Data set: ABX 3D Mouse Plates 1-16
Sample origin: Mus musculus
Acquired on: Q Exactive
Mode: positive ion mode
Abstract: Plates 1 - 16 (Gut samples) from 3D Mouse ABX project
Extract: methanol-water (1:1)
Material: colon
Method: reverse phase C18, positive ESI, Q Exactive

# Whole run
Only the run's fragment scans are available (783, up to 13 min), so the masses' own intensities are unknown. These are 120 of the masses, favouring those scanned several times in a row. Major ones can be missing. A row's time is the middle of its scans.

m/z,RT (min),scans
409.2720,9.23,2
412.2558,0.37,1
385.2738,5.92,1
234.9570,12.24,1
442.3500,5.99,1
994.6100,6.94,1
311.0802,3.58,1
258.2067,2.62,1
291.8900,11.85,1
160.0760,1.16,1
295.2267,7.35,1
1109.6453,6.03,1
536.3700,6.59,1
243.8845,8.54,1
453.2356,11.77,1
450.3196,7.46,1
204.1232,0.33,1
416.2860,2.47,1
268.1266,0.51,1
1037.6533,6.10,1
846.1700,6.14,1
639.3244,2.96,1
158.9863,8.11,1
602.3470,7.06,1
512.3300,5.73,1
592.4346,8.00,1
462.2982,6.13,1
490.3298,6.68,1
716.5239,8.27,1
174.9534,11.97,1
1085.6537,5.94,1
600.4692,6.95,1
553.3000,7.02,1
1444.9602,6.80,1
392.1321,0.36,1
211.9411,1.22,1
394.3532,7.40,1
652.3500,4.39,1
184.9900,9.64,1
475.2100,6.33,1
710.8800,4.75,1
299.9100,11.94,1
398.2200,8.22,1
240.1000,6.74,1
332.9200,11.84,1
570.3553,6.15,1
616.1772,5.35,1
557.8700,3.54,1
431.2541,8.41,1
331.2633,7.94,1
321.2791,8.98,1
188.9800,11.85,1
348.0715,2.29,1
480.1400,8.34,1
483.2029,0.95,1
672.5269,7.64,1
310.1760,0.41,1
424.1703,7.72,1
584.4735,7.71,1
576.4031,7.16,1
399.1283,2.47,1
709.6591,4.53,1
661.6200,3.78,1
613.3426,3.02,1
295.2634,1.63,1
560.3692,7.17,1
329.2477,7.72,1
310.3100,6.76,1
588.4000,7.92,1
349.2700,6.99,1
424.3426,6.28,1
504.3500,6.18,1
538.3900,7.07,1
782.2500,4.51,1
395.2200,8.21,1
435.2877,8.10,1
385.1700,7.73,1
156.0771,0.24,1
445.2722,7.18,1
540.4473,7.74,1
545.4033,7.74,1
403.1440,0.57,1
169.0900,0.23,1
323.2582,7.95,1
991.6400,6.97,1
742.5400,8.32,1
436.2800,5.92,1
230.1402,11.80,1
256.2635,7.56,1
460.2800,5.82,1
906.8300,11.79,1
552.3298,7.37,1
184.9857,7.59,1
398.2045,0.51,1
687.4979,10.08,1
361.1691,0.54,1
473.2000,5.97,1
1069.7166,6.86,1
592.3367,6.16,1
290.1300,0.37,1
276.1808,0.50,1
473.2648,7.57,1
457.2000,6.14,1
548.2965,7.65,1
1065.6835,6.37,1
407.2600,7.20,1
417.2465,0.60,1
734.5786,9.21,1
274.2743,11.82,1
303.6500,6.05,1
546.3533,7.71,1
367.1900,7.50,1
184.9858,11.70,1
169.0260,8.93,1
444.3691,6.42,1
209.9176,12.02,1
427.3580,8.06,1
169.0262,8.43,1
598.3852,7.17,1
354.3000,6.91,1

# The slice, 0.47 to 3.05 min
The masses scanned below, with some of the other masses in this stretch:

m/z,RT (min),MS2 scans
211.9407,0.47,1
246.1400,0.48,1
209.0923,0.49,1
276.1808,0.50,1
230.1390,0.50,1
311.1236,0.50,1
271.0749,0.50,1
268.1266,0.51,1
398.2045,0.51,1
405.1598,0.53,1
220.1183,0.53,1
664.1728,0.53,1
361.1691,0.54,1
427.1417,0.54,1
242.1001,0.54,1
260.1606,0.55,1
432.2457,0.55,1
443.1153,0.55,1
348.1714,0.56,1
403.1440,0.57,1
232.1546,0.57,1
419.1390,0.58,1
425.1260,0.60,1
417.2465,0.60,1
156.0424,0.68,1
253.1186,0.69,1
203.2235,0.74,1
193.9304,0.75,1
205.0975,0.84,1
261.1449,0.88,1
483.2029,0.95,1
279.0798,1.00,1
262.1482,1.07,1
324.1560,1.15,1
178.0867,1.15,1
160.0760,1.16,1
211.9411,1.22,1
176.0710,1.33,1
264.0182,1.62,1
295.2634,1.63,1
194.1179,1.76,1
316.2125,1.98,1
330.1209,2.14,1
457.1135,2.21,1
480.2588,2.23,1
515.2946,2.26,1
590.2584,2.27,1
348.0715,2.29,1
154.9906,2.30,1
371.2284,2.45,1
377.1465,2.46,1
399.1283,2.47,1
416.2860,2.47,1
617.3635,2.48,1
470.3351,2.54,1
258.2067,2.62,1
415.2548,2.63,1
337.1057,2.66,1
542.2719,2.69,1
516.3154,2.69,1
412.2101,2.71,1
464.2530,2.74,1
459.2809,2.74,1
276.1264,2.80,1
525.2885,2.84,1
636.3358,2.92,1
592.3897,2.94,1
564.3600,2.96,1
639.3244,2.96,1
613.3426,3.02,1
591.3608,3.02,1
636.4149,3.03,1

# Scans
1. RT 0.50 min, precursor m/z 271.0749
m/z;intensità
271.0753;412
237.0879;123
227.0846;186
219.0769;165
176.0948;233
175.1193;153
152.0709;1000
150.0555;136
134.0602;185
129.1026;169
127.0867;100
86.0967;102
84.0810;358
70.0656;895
Tentative composition C11H15N2O4S+.
Assigned peaks:
70.0656: C4H8N+
84.0810: C5H10N+ loss of C6H5NO4S
86.0967: C5H12N+ loss of C6H3NO4S
127.0867: C6H11N2O+ loss of C5H4O3S
134.0602: C8H8NO+ loss of C3H7NO3S
150.0555: C8H8NO2+ loss of C3H7NO2S
152.0709: C8H10NO2+ loss of C3H5NO2S
176.0948: C10H12N2O+•
219.0769: C11H11N2O3+
227.0846: C10H15N2O2S+ loss of CO2
237.0879: C11H13N2O4+ loss of H2S
271.0753: C11H15N2O4S+ (precursor)
Possible structures for C11H14N2O4S [M+H]+ (probability):
0.35 Cc1ncc(CO)c(C2NC(C(=O)O)CS2)c1O
0.05 Cc1ncc(CO)c(C=NC(CS)C(=O)O)c1O (in silico)
0.60 something else

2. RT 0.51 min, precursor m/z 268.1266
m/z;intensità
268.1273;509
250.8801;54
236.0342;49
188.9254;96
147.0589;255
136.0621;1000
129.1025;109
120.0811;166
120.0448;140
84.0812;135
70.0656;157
Tentative composition C10H19N3NaO4+. A better scan would help confirm this.

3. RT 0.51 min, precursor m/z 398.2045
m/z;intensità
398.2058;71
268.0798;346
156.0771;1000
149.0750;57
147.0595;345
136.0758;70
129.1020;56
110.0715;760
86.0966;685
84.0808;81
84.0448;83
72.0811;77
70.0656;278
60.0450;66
Tentative composition C17H28N5O6+.
Assigned peaks:
60.0450: C2H6NO+
70.0656: C4H8N+
72.0811: C4H10N+
84.0448: C4H6NO+
84.0808: C5H10N+
86.0966: C5H12N+
110.0715: C5H8N3+
129.1020: C6H13N2O+
136.0758: C8H10NO+
156.0771: C6H10N3O2+
268.0798: C10H12N4O5+•
398.2058: C17H28N5O6+ (precursor)

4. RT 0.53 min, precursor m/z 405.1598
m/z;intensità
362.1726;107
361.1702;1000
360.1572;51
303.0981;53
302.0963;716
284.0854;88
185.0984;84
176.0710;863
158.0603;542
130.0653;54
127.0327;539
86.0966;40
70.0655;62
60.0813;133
Mass differences fit CO2 to 361.1702. Tentative formulas, best first: C19H25N4O4S+, score 0.56. If right, neutral C19H24N4O4S, [M+H]+. If C19H25N4O4S+: fragment formulas: 361.1702 C18H25N4O2S+, 302.0963 C15H16N3O2S+, 284.0854 C15H14N3OS+, 176.0710 C10H10NO2+, 158.0603 C10H8NO+, 130.0653 C9H8N+, 127.0327 C5H7N2S+, 86.0966 C5H12N+, 70.0655 C4H8N+, 60.0813 C3H10N+.

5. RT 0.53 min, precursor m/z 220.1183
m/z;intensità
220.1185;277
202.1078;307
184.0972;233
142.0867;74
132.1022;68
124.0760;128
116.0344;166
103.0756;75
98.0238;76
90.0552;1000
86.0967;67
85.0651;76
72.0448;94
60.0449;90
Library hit: pantothenic acid; C9H17NO5; [M+H]+; CC(C)(CO)C(O)C(=O)NCCC(=O)O.
Assigned peaks:
72.0448: C3H6NO+ loss of C6H12O4
85.0651: C5H9O+ loss of C4H9NO4
86.0967: C5H12N+ loss of C4H6O5
90.0552: C3H8NO2+ loss of C6H10O3
98.0238: C4H4NO2+
103.0756: C5H11O2+ loss of C4H7NO3
116.0344: C4H6NO3+ loss of C5H12O2
124.0760: C7H10NO+
142.0867: C7H12NO2+ loss of C2H6O3
184.0972: C9H14NO3+ loss of 2 H2O
202.1078: C9H16NO4+ loss of H2O
220.1185: C9H18NO5+ (precursor)

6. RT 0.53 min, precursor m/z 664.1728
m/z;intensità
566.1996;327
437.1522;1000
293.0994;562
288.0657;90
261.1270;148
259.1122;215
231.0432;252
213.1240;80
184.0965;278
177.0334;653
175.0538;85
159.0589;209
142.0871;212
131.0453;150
Low-mass fragments fit 142.0871 C7H12NO2+.

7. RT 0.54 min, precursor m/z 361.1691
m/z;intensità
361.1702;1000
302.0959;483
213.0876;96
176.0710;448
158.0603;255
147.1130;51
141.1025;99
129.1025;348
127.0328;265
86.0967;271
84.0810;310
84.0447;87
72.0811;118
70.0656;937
Mass differences fit C3H9N to 302.0959. Low-mass fragments fit 147.1130 C6H15N2O2+, 141.1025 C7H13N2O+, 129.1025 C6H13N2O+, 86.0967 C5H12N+, 84.0810 C5H10N+, 84.0447 C4H6NO+, 72.0811 C4H10N+, 70.0656 C4H8N+. Possible markers: 86.0967 (leucine or isoleucine immonium), 84.0810 (lysine or pipecolate immonium), 70.0656 (proline immonium). Tentative formulas, best first: C18H25N4O2S+, score 0.29.

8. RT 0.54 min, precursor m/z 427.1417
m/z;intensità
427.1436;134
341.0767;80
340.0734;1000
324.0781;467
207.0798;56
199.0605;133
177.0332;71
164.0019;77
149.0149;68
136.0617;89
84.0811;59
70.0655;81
Low-mass fragments fit 84.0811 C5H10N+, 70.0655 C4H8N+.

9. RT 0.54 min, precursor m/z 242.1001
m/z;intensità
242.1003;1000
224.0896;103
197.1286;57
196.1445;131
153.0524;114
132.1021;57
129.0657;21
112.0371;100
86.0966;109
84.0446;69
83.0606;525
Appears at about the same time as scan 5, and the two masses fit one molecule, C9H17NO5, as [M+H]+ there and [M+Na]+ here. That would make the ion C9H17NNaO5+.

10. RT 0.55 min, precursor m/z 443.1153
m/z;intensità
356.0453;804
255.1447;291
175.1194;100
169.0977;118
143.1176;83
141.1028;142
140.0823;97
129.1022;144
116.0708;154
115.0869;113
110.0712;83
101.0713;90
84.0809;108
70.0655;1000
Low-mass fragments fit 169.0977 C8H13N2O2+, 141.1028 C7H13N2O+, 116.0708 C5H10NO2+, 115.0869 C5H11N2O+, 110.0712 C5H8N3+, 101.0713 C4H9N2O+, 84.0809 C5H10N+, 70.0655 C4H8N+. Possible markers: 70.0655 (proline immonium).

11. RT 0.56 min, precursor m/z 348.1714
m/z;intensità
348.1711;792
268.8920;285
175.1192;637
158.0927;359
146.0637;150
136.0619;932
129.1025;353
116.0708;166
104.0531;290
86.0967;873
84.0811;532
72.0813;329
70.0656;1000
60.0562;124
Tentative composition C13H26N5O4S+.
Assigned peaks:
70.0656: C4H8N+
72.0813: C4H10N+
84.0811: C5H10N+
86.0967: C5H12N+
104.0531: C4H10NS+
116.0708: C5H10NO2+
129.1025: C6H13N2O+
136.0619: C5H6N5+
146.0637: C6H12NOS+
158.0927: C6H12N3O2+ loss of C7H14N2O2S
175.1192: C6H15N4O2+ loss of C7H11NO2S
348.1711: C13H26N5O4S+ (precursor)

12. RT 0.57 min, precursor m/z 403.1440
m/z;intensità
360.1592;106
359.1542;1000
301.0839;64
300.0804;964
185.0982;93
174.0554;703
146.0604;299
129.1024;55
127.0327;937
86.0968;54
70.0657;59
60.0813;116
Mass differences fit CO2 to 359.1542. Tentative formulas, best first: C19H23N4O4S+, score 0.70. If right, neutral C19H22N4O4S, [M+H]+. If C19H23N4O4S+: assigned product ions: 359.1542 C18H23N4O2S+, 300.0804 C15H14N3O2S+, 174.0554 C10H8NO2+, 146.0604 C9H8NO+, 129.1024 C6H13N2O+, 127.0327 C5H7N2S+, 86.0968 C5H12N+, 70.0657 C4H8N+, 60.0813 C3H10N+.

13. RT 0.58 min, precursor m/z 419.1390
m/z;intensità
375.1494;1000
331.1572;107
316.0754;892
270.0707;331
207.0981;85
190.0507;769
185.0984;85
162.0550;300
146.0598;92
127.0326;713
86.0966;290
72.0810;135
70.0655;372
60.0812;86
Mass differences fit CO2 to 375.1494. Low-mass fragments fit 86.0966 C5H12N+, 72.0810 C4H10N+, 70.0655 C4H8N+, 60.0812 C3H10N+. Possible markers: 86.0966 (leucine or isoleucine immonium), 70.0655 (proline immonium). Tentative formulas, best first: C19H23N4O5S+, score 0.45.

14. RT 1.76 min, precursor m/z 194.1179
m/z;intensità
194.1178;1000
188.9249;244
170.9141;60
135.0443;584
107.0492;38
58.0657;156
Tentatively (4-carboxyphenyl)methyl-trimethylazanium, C[N+](C)(C)Cc1ccc(C(=O)O)cc1 or a related isomer (C11H16NO2, [M]+). Likely class: Benzene and substituted derivatives.
Assigned peaks:
58.0657: C3H8N+ loss of C8H8O2
107.0492: C7H7O+ loss of C4H9NO
135.0443: C8H7O2+ loss of C3H9N
194.1178: C11H16NO2+ (precursor)
Possible structures for C11H16NO2 [M]+ (probability):
0.43 (4-carboxyphenyl)methyl-trimethylazanium, C[N+](C)(C)Cc1ccc(C(=O)O)cc1
0.03 (3-carboxyphenyl)methyl-trimethylazanium, C[N+](C)(C)Cc1cccc(C(=O)O)c1
0.54 something else

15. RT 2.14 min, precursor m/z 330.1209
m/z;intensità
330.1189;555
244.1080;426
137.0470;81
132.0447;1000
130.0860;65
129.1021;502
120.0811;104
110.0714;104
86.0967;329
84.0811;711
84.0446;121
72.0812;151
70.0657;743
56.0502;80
Low-mass fragments fit 120.0811 C8H10N+, 110.0714 C5H8N3+, 86.0967 C5H12N+, 84.0811 C5H10N+, 84.0446 C4H6NO+, 72.0812 C4H10N+, 70.0657 C4H8N+, 56.0502 C3H6N+. Possible markers: 86.0967 (leucine or isoleucine immonium), 84.0811 (lysine or pipecolate immonium), 70.0657 (proline immonium).

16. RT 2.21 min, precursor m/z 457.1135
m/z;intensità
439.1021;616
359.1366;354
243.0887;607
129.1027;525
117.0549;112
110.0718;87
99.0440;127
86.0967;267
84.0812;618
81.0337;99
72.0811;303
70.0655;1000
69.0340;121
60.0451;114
Tentatively flavin mononucleotide, Cc1cc2nc3c(O)nc(=O)nc-3n(CC(O)C(O)C(O)COP(=O)(O)O)c2cc1C (C17H21N4O9P, [M+H]+).
Assigned peaks:
60.0451: C2H6NO+
69.0340: C4H5O+
70.0655: C4H8N+
72.0811: C4H10N+
81.0337: C5H5O+
84.0812: C5H10N+
86.0967: C5H12N+
99.0440: C5H7O2+
110.0718: C5H8N3+
117.0549: C5H9O3+
129.1027: C6H13N2O+
359.1366: C17H19N4O5+ loss of H3PO4
439.1021: C17H20N4O8P+ loss of H2O
Possible structures for C17H21N4O9P [M+H]+ (probability):
0.60 flavin mononucleotide, Cc1cc2nc3c(O)nc(=O)nc-3n(CC(O)C(O)C(O)COP(=O)(O)O)c2cc1C
0.14 Cc1cc2nc3c(=O)[nH]c(=O)nc-3n(CC(O)C(OP(=O)(O)O)C(O)CO)c2cc1C
0.09 Cc1cc2nc3c(=O)[nH]c(=O)nc-3n(CC(O)C(O)C(CO)OP(=O)(O)O)c2cc1C
0.06 Cc1ccc2c(nc3c(=O)[nH]c(=O)nc-3n2CC(O)C(O)C(O)COP(=O)(O)O)c1C
0.05 Cc1cc2nc3c(=O)n(P(=O)(O)O)c(=O)nc-3n(CC(O)C(O)C(O)CO)c2cc1C
0.06 something else

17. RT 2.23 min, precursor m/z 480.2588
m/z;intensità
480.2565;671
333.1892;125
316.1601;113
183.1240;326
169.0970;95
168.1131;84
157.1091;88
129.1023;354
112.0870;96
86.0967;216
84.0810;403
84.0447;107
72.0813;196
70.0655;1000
Low-mass fragments fit 168.1131 C8H14N3O+, 129.1023 C6H13N2O+, 112.0870 C5H10N3+, 86.0967 C5H12N+, 84.0810 C5H10N+, 84.0447 C4H6NO+, 72.0813 C4H10N+, 70.0655 C4H8N+. Possible markers: 86.0967 (leucine or isoleucine immonium), 84.0810 (lysine or pipecolate immonium), 70.0655 (proline immonium).

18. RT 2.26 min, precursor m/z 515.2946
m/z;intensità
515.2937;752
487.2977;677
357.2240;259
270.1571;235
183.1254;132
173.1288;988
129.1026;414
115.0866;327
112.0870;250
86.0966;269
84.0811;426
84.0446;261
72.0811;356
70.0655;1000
Tentative composition C21H39N8O7+. Another ion of the same compound would help confirm this.
Assigned peaks:
70.0655: C4H8N+
72.0811: C4H10N+
84.0446: C4H6NO+
84.0811: C5H10N+
86.0966: C5H12N+
112.0870: C5H10N3+
115.0866: C5H11N2O+
129.1026: C6H13N2O+
173.1288: C8H17N2O2+
270.1571: C11H20N5O3+
357.2240: C15H29N6O4+ loss of C6H10N2O3
487.2977: C20H39N8O6+ loss of CO
515.2937: C21H39N8O7+ (precursor)

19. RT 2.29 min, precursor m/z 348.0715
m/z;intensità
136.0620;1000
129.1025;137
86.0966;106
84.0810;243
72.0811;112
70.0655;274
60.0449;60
[M+H]+ of C10H14N5O7P; probably adenosine 5'-monophosphate, Nc1ncnc2c1ncn2C1OC(COP(=O)(O)O)C(O)C1O or a near isomer.
Assigned peaks:
60.0449: C2H6NO+
70.0655: C4H8N+
72.0811: C4H10N+
84.0810: C5H10N+
86.0966: C5H12N+
129.1025: C6H13N2O+
136.0620: C5H6N5+
Possible structures for C10H14N5O7P [M+H]+ (probability):
0.39 adenosine 5'-monophosphate, Nc1ncnc2c1ncn2C1OC(COP(=O)(O)O)C(O)C1O
0.03 2'-Adenylic acid, Nc1ncnc2c1ncn2C1OC(CO)C(O)C1OP(=O)(O)O
0.58 something else

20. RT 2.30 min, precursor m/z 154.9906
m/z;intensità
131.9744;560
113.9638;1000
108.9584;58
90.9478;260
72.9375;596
Likely inorganic or metal-containing ion.

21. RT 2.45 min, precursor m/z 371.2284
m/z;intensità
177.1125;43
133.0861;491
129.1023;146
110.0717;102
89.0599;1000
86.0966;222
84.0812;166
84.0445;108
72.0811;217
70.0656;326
Low-mass fragments fit 133.0861 C6H13O3+, 129.1023 C6H13N2O+, 89.0599 C4H9O2+, 86.0966 C5H12N+, 84.0812 C5H10N+, 84.0445 C4H6NO+, 72.0811 C4H10N+, 70.0656 C4H8N+. Possible markers: 133.0861 (polyethylene glycol unit), 89.0599 (polyethylene glycol unit), 86.0966 (leucine or isoleucine immonium). Tentative formulas, best first: C17H31N4O5+, score 0.13.

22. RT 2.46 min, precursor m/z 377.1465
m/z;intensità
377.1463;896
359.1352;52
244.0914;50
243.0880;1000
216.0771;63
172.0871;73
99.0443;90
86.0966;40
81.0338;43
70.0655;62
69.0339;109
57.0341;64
Neutral formula C17H20N4O6 ([M+H]+); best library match Riboflavin, SMILES C(C(O)C(O)C(O)CO)n1c2nc(=O)[nH]c(=O)c-2nc2cc(C)c(C)cc21.
Assigned peaks:
57.0341: C3H5O+
69.0339: C4H5O+
81.0338: C5H5O+
99.0443: C5H7O2+
172.0871: C10H10N3+
216.0771: C11H10N3O2+ loss of C6H11NO4
243.0880: C12H11N4O2+ loss of C5H10O4
359.1352: C17H19N4O5+ loss of H2O
377.1463: C17H21N4O6+ (precursor)

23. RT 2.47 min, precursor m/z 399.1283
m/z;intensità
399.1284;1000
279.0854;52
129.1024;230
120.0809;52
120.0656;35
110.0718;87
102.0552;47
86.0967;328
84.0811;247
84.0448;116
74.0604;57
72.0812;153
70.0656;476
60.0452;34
Appears at about the same time as scan 22, and the two masses fit one molecule, C17H20N4O6, as [M+H]+ there and [M+Na]+ here. [M+Na]+ of C17H20N4O6, probably Riboflavin, Cc1cc2nc3c(=O)[nH]c(=O)nc-3n(CC(O)C(O)C(O)CO)c2cc1C.
Assigned peaks:
60.0452: C2H6NO+
70.0656: C4H8N+
72.0812: C4H10N+
74.0604: C3H8NO+
84.0448: C4H6NO+
84.0811: C5H10N+
86.0967: C5H12N+
102.0552: C4H8NO2+
110.0718: C5H8N3+
120.0656: C4H10NO3+
120.0809: C8H10N+
129.1024: C6H13N2O+
399.1284: C17H20N4NaO6+ (precursor)
Possible structures for C17H20N4O6 [M+Na]+ (probability):
0.82 Riboflavin, Cc1cc2nc3c(=O)[nH]c(=O)nc-3n(CC(O)C(O)C(O)CO)c2cc1C
0.18 something else

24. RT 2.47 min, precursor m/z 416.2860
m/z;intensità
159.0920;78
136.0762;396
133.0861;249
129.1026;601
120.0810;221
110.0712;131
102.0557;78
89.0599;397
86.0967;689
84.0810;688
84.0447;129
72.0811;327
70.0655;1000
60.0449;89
Tentative composition C18H42NO9+. A better scan would help confirm this.
Assigned peaks:
89.0599: C4H9O2+
133.0861: C6H13O3+

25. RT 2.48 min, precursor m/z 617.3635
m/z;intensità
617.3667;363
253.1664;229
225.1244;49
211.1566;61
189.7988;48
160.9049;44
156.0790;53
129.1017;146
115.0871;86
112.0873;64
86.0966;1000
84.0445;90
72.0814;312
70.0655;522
Tentative composition C26H49N8O9+.
Assigned peaks:
70.0655: C4H8N+
72.0814: C4H10N+
84.0445: C4H6NO+
86.0966: C5H12N+
112.0873: C5H10N3+
115.0871: C5H11N2O+
129.1017: C6H13N2O+
225.1244: C11H17N2O3+
253.1664: C12H21N4O2+
617.3667: C26H49N8O9+ (precursor)

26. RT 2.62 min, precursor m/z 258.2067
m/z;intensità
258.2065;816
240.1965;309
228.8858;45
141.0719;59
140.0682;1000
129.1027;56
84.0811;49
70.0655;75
Likely formula C14H27NO3 ([M+H]+, ion C14H28NO3+).

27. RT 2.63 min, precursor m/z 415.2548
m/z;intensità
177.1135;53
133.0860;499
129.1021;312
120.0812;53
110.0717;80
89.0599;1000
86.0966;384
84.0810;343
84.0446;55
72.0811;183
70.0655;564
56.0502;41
Low-mass fragments fit 133.0860 C6H13O3+, 120.0812 C8H10N+, 89.0599 C4H9O2+, 86.0966 C5H12N+, 84.0810 C5H10N+, 84.0446 C4H6NO+, 72.0811 C4H10N+, 70.0655 C4H8N+. Possible markers: 133.0860 (polyethylene glycol unit), 89.0599 (polyethylene glycol unit), 86.0966 (leucine or isoleucine immonium). Tentative formulas, best first: C19H35N4O6+, score 0.15.

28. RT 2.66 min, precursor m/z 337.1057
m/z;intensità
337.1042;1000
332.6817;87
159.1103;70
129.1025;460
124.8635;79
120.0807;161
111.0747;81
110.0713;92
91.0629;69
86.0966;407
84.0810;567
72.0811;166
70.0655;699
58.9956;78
Low-mass fragments fit 129.1025 C6H13N2O+, 120.0807 C8H10N+, 110.0713 C5H8N3+, 86.0966 C5H12N+, 84.0810 C5H10N+, 72.0811 C4H10N+, 70.0655 C4H8N+. Possible markers: 120.0807 (phenylalanine immonium), 86.0966 (leucine or isoleucine immonium), 84.0810 (lysine or pipecolate immonium).

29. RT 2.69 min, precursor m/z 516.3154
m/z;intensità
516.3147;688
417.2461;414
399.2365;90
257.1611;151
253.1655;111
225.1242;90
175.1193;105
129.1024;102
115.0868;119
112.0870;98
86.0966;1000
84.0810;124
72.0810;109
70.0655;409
Likely formula C22H41N7O7 ([M+H]+, ion C22H42N7O7+).
Assigned peaks:
70.0655: C4H8N+
72.0810: C4H10N+
84.0810: C5H10N+
86.0966: C5H12N+
112.0870: C5H10N3+
115.0868: C5H11N2O+
129.1024: C6H13N2O+
175.1193: C6H15N4O2+
225.1242: C11H17N2O3+
257.1611: C11H21N4O3+
399.2365: C17H31N6O5+ loss of C5H11NO2
417.2461: C17H33N6O6+ loss of C5H9NO
516.3147: C22H42N7O7+ (precursor)

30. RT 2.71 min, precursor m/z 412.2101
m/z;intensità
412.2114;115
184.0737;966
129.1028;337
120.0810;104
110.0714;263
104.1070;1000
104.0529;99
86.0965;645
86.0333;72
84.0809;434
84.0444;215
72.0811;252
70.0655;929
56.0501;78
Tentative composition C17H35NO8P+.
Assigned peaks:
56.0501: C3H6N+
70.0655: C4H8N+
72.0811: C4H10N+
84.0444: C4H6NO+
84.0809: C5H10N+
86.0965: C5H12N+
104.1070: C5H14NO+
120.0810: C8H10N+
184.0737: C5H15NO4P+
412.2114: C17H35NO8P+ (precursor)

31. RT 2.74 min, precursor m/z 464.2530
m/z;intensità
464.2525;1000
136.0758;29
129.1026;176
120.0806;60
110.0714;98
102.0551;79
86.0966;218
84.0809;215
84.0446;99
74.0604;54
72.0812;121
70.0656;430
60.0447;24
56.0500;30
Likely formula C25H35N3O4 ([M+Na]+, ion C25H35N3NaO4+). Another ion of the same compound would help confirm this.
Assigned peaks:
56.0500: C3H6N+
60.0447: C2H6NO+
70.0656: C4H8N+
72.0812: C4H10N+
74.0604: C3H8NO+
84.0446: C4H6NO+
84.0809: C5H10N+
86.0966: C5H12N+
102.0551: C4H8NO2+
110.0714: C5H8N3+
120.0806: C8H10N+
129.1026: C6H13N2O+
136.0758: C8H10NO+
464.2525: C25H35N3NaO4+ (precursor)

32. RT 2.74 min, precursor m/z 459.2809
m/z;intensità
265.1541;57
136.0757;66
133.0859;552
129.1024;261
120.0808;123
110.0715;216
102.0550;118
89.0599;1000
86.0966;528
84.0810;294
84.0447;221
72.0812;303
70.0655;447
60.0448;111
Likely formula C21H38N4O7 ([M+H]+, ion C21H39N4O7+). A better scan would help confirm this.
Assigned peaks:
60.0448: C2H6NO+
70.0655: C4H8N+
72.0812: C4H10N+
84.0447: C4H6NO+
84.0810: C5H10N+
86.0966: C5H12N+
89.0599: C4H9O2+
102.0550: C4H8NO2+
110.0715: C5H8N3+
120.0808: C8H10N+
129.1024: C6H13N2O+
133.0859: C6H13O3+
136.0757: C8H10NO+
265.1541: C14H21N2O3+ loss of C7H18N2O4

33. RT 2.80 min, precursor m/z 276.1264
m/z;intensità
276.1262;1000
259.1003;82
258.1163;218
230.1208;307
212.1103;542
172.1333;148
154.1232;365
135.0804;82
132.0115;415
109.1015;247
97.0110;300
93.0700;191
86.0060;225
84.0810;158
Tentatively 2-(7-carboxyheptyl)-1,3-thiazolidine-4-carboxylic acid, O=C(O)CCCCCCCC1NC(C(=O)O)CS1 (C12H21NO4S, [M+H]+).
Assigned peaks:
84.0810: C5H10N+ loss of C7H12O4S
86.0060: C3H4NS+ loss of C9H18O4
93.0700: C7H9+ loss of C5H13NO4S
97.0110: C5H5S+ loss of C7H17NO4
109.1015: C8H13+ loss of C4H9NO4S
132.0115: C4H6NO2S+ loss of C8H16O2
135.0804: C9H11O+
154.1232: C9H16NO+ loss of C3H6O3S
172.1333: C9H18NO2+ loss of C3H4O2S
212.1103: C11H18NOS+ loss of CH2O2 + H2O
230.1208: C11H20NO2S+ loss of CH2O2
258.1163: C12H20NO3S+ loss of H2O
259.1003: C12H19O4S+ loss of NH3
276.1262: C12H22NO4S+ (precursor)
Possible structures for C12H21NO4S [M+H]+ (probability):
0.66 2-(7-carboxyheptyl)-1,3-thiazolidine-4-carboxylic acid, O=C(O)CCCCCCCC1NC(C(=O)O)CS1
0.34 something else

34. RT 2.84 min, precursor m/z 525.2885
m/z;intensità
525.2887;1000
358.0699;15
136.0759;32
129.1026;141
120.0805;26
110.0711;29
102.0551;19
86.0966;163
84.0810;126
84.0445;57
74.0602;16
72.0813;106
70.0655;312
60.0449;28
Low-mass fragments fit 136.0759 C8H10NO+, 129.1026 C6H13N2O+, 120.0805 C8H10N+, 110.0711 C5H8N3+, 102.0551 C4H8NO2+, 86.0966 C5H12N+, 84.0810 C5H10N+, 84.0445 C4H6NO+, 74.0602 C3H8NO+, 72.0813 C4H10N+, 70.0655 C4H8N+, 60.0449 C2H6NO+. Possible markers: 86.0966 (leucine or isoleucine immonium), 84.0810 (lysine or pipecolate immonium), 84.0445 (glutamate or glutamine fragment).

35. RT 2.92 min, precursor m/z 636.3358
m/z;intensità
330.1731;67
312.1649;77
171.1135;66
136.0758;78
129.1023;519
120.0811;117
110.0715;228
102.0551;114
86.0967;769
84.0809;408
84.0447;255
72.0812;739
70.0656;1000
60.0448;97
Tentative composition C29H46N7O9+. Another ion of the same compound would help confirm this.
Assigned peaks:
60.0448: C2H6NO+
70.0656: C4H8N+
72.0812: C4H10N+
84.0447: C4H6NO+
84.0809: C5H10N+
86.0967: C5H12N+
102.0551: C4H8NO2+
110.0715: C5H8N3+
120.0811: C8H10N+
129.1023: C6H13N2O+
136.0758: C8H10NO+
171.1135: C8H15N2O2+
312.1649: C12H26NO8+

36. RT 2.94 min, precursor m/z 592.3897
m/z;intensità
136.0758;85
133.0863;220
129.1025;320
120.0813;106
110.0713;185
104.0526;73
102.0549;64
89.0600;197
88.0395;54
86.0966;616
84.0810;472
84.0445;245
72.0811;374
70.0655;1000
Tentative composition C26H58NO13+. Likely class: Organooxygen compounds. A better scan would help confirm this.
Assigned peaks:
89.0600: C4H9O2+
133.0863: C6H13O3+

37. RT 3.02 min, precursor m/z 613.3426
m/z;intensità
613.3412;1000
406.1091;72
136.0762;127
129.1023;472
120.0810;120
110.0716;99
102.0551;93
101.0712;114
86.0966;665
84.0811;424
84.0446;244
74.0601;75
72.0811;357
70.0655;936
Tentative formulas, best first: C41H45N2O3+, score 0.75. If right, neutral C41H44N2O3, [M+H]+. If C41H45N2O3+: fragment formulas: 136.0762 C8H10NO+, 129.1023 C6H13N2O+, 120.0810 C8H10N+, 102.0551 C4H8NO2+, 101.0712 C4H9N2O+, 86.0966 C5H12N+, 84.0811 C5H10N+, 84.0446 C4H6NO+, 74.0601 C3H8NO+, 72.0811 C4H10N+, 70.0655 C4H8N+.

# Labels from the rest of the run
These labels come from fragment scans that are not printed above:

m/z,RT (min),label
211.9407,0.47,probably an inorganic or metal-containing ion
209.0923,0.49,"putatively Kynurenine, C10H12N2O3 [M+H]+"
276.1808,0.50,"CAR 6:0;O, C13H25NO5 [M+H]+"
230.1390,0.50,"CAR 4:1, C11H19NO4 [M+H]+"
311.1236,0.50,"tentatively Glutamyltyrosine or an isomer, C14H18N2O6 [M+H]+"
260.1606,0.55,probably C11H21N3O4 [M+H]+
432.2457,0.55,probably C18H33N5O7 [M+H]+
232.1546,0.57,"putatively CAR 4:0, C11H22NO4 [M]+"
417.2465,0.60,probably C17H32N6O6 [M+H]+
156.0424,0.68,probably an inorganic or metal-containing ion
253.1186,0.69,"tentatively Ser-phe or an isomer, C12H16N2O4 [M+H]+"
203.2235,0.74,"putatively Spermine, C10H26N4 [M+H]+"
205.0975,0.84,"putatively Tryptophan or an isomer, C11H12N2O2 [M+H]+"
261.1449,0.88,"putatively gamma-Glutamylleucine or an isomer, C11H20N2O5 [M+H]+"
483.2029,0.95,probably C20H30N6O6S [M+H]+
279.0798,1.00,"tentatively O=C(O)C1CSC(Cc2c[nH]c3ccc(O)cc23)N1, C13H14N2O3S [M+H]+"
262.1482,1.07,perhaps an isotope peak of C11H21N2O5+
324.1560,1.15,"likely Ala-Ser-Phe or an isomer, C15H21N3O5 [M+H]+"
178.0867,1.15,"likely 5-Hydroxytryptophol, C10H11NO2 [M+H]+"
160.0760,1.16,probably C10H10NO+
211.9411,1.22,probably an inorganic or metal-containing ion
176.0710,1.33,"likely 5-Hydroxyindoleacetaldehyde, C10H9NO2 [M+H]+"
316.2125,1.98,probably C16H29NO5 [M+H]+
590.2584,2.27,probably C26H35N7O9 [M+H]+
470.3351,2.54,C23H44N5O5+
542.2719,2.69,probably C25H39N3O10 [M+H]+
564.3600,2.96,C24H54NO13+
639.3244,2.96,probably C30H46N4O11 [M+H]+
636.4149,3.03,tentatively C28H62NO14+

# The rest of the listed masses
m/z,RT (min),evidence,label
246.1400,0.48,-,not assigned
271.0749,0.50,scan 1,tentatively C11H15N2O4S+
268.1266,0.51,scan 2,tentatively C10H19N3NaO4+
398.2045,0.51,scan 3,tentatively C17H28N5O6+
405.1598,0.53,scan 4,not assigned
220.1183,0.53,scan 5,"putatively pantothenic acid, C9H17NO5 [M+H]+"
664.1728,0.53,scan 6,not assigned
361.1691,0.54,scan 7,not assigned
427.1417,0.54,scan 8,not assigned
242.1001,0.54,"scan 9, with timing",probably [M+Na]+ of the molecule that gives 220.1183 (putatively pantothenic acid)
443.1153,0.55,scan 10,not assigned
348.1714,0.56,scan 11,tentatively C13H26N5O4S+
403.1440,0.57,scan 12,not assigned
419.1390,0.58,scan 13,not assigned
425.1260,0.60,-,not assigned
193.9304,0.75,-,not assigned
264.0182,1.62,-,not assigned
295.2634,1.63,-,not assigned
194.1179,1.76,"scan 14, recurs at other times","tentatively (4-carboxyphenyl)methyl-trimethylazanium or an isomer, C11H16NO2 [M]+, usually a lab contaminant (perhaps background, or a peak's tail)"
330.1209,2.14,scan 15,not assigned
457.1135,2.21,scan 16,"tentatively flavin mononucleotide, C17H21N4O9P [M+H]+"
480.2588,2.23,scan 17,not assigned
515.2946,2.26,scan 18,tentatively C21H39N8O7+
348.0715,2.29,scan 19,"likely adenosine 5'-monophosphate or an isomer, C10H14N5O7P [M+H]+"
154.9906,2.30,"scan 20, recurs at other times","probably an inorganic or metal-containing ion (perhaps background, or a peak's tail)"
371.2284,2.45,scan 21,not assigned
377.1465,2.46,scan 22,"putatively Riboflavin, C17H20N4O6 [M+H]+"
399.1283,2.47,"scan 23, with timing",probably [M+Na]+ of the molecule that gives 377.1465 (putatively Riboflavin)
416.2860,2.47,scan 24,tentatively C18H42NO9+
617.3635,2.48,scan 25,tentatively C26H49N8O9+
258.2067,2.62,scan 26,probably C14H27NO3 [M+H]+
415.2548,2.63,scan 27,not assigned
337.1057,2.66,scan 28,not assigned
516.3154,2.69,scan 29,probably C22H41N7O7 [M+H]+
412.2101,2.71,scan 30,tentatively C17H35NO8P+
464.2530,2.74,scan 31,probably C25H35N3O4 [M+Na]+
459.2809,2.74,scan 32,probably C21H38N4O7 [M+H]+
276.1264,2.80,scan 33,"tentatively 2-(7-carboxyheptyl)-1,3-thiazolidine-4-carboxylic acid, C12H21NO4S [M+H]+"
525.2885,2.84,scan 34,not assigned
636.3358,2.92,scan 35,tentatively C29H46N7O9+
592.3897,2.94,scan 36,tentatively C26H58NO13+
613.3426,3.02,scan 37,not assigned
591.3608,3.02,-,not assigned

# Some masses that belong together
- At 0.53 min, 2 masses probably come from one molecule, putatively pantothenic acid (C9H17NO5): 220.1183 [M+H]+ and 242.1001 [M+Na]+.
- At 2.46 min, 2 masses probably come from one molecule, putatively Riboflavin (C17H20N4O6): 377.1465 [M+H]+ and 399.1283 [M+Na]+.